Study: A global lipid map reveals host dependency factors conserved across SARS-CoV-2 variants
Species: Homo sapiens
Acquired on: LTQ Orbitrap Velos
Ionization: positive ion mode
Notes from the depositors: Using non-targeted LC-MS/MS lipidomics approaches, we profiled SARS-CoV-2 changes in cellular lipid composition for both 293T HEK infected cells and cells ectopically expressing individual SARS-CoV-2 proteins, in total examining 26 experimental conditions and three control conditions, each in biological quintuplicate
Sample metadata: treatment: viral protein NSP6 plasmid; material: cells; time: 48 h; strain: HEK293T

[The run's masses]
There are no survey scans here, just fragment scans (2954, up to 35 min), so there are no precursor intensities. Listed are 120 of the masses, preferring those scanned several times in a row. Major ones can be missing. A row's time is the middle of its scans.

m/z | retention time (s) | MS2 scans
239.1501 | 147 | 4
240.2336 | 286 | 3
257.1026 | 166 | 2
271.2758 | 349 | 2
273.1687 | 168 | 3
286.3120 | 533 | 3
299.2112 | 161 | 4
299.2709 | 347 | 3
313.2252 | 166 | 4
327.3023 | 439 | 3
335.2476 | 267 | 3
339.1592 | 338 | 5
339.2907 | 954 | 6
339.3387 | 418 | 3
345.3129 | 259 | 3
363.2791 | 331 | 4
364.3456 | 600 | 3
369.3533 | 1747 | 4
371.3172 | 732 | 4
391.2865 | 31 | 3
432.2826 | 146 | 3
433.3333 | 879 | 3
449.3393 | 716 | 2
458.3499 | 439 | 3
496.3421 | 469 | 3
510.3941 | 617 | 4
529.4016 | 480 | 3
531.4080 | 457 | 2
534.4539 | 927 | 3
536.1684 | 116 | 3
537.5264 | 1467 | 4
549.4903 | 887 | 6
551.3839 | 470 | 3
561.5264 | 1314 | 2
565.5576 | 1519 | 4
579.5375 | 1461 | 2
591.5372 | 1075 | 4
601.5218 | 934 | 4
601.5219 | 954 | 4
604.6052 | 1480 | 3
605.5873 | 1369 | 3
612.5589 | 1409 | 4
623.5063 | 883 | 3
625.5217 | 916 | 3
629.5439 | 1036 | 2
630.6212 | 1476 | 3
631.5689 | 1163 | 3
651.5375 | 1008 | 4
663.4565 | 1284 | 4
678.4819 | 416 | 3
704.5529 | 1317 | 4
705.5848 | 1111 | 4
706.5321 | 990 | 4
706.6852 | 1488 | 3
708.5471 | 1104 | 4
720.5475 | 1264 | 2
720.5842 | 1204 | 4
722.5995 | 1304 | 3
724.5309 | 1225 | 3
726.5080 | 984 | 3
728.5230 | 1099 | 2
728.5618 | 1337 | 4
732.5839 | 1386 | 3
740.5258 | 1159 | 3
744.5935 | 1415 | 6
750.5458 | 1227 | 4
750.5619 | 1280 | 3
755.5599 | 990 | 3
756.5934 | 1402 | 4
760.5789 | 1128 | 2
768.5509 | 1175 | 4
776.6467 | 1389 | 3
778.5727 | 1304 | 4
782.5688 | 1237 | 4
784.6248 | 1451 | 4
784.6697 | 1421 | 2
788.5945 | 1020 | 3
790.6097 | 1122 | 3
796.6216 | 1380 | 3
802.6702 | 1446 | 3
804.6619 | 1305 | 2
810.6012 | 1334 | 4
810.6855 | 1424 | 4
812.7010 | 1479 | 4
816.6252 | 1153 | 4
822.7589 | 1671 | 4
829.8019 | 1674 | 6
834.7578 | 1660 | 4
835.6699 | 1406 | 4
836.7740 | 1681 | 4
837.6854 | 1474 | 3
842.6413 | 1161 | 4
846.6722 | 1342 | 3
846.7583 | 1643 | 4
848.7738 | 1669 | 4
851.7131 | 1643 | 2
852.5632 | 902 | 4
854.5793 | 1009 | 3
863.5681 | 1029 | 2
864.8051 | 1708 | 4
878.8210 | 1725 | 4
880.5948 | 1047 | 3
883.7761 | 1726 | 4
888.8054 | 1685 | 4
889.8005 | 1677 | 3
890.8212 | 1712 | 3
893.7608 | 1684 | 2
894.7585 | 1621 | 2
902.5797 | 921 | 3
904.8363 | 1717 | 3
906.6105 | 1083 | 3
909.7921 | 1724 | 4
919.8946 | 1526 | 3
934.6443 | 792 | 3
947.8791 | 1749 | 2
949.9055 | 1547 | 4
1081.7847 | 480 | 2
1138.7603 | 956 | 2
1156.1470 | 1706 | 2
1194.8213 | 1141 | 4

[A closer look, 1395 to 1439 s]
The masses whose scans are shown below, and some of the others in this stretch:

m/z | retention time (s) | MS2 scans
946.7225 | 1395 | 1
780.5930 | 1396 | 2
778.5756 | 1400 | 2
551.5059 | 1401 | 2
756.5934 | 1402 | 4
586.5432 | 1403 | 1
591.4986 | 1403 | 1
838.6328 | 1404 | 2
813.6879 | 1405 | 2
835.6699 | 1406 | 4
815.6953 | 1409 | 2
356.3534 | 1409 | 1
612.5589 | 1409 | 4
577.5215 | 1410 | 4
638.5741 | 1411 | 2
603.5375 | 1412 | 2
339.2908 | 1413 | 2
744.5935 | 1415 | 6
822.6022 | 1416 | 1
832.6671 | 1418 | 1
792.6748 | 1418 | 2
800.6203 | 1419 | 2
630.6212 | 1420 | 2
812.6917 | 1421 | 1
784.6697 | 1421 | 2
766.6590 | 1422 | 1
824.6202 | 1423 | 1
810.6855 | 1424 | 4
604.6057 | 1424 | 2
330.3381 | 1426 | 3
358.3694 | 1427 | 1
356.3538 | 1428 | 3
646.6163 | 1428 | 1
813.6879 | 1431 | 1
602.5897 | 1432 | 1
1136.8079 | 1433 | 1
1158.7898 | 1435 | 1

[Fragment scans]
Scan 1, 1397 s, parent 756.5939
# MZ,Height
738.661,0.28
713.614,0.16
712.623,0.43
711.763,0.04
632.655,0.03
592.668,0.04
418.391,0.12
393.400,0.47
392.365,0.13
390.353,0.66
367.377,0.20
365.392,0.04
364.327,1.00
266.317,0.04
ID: Best ion formula, uncertain: C43H83NO7P+. This scan alone may not settle the call.

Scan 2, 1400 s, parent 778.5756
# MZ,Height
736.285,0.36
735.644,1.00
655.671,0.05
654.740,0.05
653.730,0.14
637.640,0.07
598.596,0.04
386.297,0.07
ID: Best ion formula, uncertain: C43H82NNaO7P+. This scan alone may not settle the call. Some main peaks are unassigned, so the spectrum may be mixed.

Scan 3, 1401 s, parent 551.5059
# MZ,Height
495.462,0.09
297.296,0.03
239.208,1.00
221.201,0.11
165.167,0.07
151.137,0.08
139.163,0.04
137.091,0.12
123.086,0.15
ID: Composition C35H67O4+; not identified further. This scan alone may not settle the call. Some main peaks are unassigned, so the spectrum may be mixed.

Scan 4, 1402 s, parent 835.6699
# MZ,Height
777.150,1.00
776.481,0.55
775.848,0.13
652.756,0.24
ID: Composition C47H93N2NaO6P+; not identified further. This scan alone may not settle the call. Some main peaks are unassigned, so the spectrum may be mixed.

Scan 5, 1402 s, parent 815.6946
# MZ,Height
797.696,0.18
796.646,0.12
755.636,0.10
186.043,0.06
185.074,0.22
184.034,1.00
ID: Best ion formula, uncertain: C47H94N2O6P+. What was isolated is the M+2 isotope of that ion.

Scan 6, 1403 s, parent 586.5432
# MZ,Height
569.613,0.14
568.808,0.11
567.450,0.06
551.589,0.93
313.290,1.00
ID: Composition C35H72NO5+; not identified further. This scan alone may not settle the call. Some main peaks are unassigned, so the spectrum may be mixed.

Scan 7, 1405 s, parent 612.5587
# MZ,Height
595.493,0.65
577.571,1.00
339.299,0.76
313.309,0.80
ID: Composition C37H74NO5+; not identified further. This scan alone may not settle the call.

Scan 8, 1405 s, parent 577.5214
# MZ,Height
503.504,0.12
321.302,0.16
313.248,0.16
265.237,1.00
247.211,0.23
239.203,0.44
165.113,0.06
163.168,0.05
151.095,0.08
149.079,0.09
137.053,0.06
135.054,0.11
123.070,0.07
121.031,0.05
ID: Composition C37H69O4+; not identified further. This scan alone may not settle the call. Some main peaks are unassigned, so the spectrum may be mixed.

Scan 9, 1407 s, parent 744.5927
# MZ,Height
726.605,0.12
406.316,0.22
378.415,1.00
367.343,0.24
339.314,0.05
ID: Composition C42H83NO7P+; not identified further. This scan alone may not settle the call. Some main peaks are unassigned, so the spectrum may be mixed.

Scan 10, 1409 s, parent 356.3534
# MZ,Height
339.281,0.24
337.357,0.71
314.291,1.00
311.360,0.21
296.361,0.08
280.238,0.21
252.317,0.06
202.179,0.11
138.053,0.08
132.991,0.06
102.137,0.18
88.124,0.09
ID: Composition C22H46NO2+; not identified further. This scan alone may not settle the call. Some main peaks are unassigned, so the spectrum may be mixed.

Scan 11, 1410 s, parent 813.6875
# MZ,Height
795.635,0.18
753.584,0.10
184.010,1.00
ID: Best ion formula, uncertain: C47H94N2O6P+. This scan alone may not settle the call.

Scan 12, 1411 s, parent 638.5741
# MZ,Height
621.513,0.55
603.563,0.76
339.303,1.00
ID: Composition C39H76NO5+; not identified further. This scan alone may not settle the call.

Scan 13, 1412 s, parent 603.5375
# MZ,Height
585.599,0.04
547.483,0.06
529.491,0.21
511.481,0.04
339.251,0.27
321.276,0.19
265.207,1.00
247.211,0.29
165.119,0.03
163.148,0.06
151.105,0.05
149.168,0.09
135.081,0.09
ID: Best ion formula, uncertain: C39H71O4+. This scan alone may not settle the call. Some main peaks are unassigned, so the spectrum may be mixed.

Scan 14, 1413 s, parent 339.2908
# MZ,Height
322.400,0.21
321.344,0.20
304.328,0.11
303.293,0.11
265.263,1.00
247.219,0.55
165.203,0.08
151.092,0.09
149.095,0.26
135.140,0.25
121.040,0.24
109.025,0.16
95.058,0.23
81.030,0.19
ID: Composition C21H39O3+; not identified further. This scan alone may not settle the call. Some main peaks are unassigned, so the spectrum may be mixed.

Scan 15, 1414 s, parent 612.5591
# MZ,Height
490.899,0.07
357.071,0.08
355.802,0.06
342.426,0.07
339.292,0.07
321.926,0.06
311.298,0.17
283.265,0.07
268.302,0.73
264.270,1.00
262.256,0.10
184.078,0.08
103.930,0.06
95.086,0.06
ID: Best ion formula, uncertain: C37H74NO5+.
Annotated peaks:
  95.086: C7H11+
  264.270: C18H34N+
  268.302: C18H38N+
  283.265: C18H35O2+

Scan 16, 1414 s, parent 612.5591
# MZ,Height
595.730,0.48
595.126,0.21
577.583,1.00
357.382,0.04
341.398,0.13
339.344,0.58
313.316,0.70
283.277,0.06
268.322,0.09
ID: Composition C37H74NO5+; not identified further. This scan alone may not settle the call. Some main peaks are unassigned, so the spectrum may be mixed.

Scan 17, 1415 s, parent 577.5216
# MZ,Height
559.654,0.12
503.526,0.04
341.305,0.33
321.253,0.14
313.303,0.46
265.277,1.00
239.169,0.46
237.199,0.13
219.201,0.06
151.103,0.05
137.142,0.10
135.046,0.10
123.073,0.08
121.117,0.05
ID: Composition C37H69O4+; not identified further. This scan alone may not settle the call. Some main peaks are unassigned, so the spectrum may be mixed.

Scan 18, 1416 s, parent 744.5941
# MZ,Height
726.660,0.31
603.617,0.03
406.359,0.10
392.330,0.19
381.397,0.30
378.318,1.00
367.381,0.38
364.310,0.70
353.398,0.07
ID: Best ion formula, uncertain: C42H83NO7P+. This scan alone may not settle the call.

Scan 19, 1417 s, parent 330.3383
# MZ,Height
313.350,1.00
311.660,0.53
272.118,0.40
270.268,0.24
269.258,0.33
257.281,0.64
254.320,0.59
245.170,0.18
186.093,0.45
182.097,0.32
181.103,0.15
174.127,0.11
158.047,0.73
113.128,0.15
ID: Best ion formula, uncertain: C20H44NO2+. This scan alone may not settle the call. Some main peaks are unassigned, so the spectrum may be mixed.

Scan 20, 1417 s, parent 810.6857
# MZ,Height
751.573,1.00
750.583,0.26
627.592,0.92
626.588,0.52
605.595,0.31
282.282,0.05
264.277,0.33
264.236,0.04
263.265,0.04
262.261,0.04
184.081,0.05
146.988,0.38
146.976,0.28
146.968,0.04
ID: Best ion formula, uncertain: C48H92NO8+. Some main peaks are unassigned, so the spectrum may be mixed.

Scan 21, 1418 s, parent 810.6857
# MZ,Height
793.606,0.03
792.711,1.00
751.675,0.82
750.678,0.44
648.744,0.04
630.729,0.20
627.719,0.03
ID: Best ion formula, uncertain: C48H92NO8+. This scan alone may not settle the call.

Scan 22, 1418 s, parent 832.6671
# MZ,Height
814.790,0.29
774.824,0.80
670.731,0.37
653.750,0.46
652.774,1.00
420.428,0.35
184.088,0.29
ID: Best ion formula, uncertain: C48H91NNaO8+. Another ion of the same compound would help confirm this.

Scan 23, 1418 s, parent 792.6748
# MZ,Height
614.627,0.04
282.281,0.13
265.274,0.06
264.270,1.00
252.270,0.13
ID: Likely the lipid HexCer 42:2;O2 (C48H91NO8, [M+H-H2O]+).
Annotated peaks:
  252.270: C17H34N+
  264.270: C18H34N+
  282.281: C18H36NO+
  614.627: C42H80NO+

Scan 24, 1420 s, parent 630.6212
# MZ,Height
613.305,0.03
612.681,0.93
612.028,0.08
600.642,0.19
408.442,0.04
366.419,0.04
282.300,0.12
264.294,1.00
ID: Composition C42H80NO2+; not identified further. This scan alone may not settle the call. Some main peaks are unassigned, so the spectrum may be mixed.

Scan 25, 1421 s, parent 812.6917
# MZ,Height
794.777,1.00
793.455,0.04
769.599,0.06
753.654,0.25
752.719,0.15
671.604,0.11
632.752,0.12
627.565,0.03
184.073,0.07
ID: Best ion formula, uncertain: C48H92NO8+. What was isolated is the M+2 isotope of that ion.

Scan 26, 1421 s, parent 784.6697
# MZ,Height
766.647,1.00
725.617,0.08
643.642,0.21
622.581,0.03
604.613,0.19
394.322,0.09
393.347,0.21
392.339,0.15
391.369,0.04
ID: Best ion formula, uncertain: C46H90NO8+. This scan alone may not settle the call.

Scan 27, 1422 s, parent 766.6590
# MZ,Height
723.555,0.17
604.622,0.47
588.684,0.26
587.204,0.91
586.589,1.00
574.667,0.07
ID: Best ion formula, uncertain: C46H88NO7+. This scan alone may not settle the call.

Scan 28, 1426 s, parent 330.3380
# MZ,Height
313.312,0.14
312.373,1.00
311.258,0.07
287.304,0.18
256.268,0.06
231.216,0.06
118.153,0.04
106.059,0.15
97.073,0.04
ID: Best ion formula, uncertain: C20H44NO2+. Some main peaks are unassigned, so the spectrum may be mixed.

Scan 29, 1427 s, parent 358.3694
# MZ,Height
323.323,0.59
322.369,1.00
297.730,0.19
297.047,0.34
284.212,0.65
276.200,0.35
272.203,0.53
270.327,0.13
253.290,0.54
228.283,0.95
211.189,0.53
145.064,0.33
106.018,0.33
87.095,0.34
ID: Best ion formula, uncertain: C22H48NO2+. Some main peaks are unassigned, so the spectrum may be mixed.

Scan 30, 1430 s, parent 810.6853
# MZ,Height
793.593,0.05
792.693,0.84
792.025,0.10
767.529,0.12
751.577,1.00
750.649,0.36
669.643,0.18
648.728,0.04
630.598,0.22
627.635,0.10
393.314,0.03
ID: Best ion formula, uncertain: C48H92NO8+. This scan alone may not settle the call. Some main peaks are unassigned, so the spectrum may be mixed.

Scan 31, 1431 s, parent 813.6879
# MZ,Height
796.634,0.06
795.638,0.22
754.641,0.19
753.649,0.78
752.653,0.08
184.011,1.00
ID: Best ion formula, uncertain: C47H94N2O6P+. This scan alone may not settle the call.

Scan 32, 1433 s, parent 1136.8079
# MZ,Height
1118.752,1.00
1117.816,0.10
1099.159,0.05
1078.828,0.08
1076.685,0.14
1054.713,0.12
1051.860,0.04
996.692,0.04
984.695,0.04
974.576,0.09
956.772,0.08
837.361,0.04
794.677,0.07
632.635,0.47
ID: Best ion formula, uncertain: C60H114NO18+.

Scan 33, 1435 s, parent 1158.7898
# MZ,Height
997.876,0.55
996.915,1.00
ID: Best ion formula, uncertain: C60H113NNaO18+. Another ion of the same compound would help confirm this.

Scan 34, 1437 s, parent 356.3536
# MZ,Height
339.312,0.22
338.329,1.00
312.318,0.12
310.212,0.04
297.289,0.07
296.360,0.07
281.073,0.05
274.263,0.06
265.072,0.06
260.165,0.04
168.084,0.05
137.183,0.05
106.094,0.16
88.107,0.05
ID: Composition C22H46NO2+; not identified further. This scan alone may not settle the call. Some main peaks are unassigned, so the spectrum may be mixed.

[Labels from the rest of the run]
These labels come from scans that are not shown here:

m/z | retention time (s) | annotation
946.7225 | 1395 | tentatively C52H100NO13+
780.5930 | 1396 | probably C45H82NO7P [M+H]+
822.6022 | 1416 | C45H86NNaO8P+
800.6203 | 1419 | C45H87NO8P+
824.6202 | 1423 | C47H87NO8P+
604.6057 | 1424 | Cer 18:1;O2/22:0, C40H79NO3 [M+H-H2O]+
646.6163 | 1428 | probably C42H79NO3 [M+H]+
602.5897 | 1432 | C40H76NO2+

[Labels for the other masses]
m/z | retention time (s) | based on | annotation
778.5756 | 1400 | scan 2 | tentatively C43H82NNaO7P+ (the spectrum may be mixed)
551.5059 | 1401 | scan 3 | probably C35H67O4+ (the spectrum may be mixed)
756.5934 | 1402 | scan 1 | tentatively C43H83NO7P+
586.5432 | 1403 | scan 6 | probably C35H72NO5+ (the spectrum may be mixed)
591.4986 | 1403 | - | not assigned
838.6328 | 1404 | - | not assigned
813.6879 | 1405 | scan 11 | tentatively C47H94N2O6P+
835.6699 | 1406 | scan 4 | probably C47H93N2NaO6P+ (the spectrum may be mixed)
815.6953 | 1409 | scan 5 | perhaps an isotope peak of C47H94N2O6P+
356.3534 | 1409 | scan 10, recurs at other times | probably C22H46NO2+ (the spectrum may be mixed) (perhaps background, or a peak's tail)
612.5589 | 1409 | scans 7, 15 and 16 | probably C37H74NO5+
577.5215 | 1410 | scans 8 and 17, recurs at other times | probably C37H69O4+ (the spectrum may be mixed) (perhaps background, or a peak's tail)
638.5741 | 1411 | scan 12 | probably C39H76NO5+
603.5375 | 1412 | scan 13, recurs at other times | tentatively C39H71O4+ (the spectrum may be mixed) (perhaps background, or a peak's tail)
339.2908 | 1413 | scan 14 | probably C21H39O3+ (the spectrum may be mixed)
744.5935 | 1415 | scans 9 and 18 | probably C42H83NO7P+ (the spectrum may be mixed)
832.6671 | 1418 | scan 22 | tentatively C48H91NNaO8+
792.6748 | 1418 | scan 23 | likely HexCer 42:2;O2, C48H91NO8 [M+H-H2O]+
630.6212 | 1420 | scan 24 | probably C42H80NO2+ (the spectrum may be mixed)
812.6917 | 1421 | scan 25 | perhaps an isotope peak of C48H92NO8+
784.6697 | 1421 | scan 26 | tentatively C46H90NO8+
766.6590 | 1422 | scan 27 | tentatively C46H88NO7+
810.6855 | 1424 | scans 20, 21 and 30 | tentatively C48H92NO8+ (the spectrum may be mixed)
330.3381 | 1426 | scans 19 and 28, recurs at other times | tentatively C20H44NO2+ (the spectrum may be mixed) (perhaps background, or a peak's tail)
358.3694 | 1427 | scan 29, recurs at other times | tentatively C22H48NO2+ (the spectrum may be mixed) (perhaps background, or a peak's tail)
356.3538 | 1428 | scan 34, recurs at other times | probably C22H46NO2+ (the spectrum may be mixed) (perhaps background, or a peak's tail)
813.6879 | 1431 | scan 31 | tentatively C47H94N2O6P+
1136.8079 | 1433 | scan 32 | tentatively C60H114NO18+
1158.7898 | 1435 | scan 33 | tentatively C60H113NNaO18+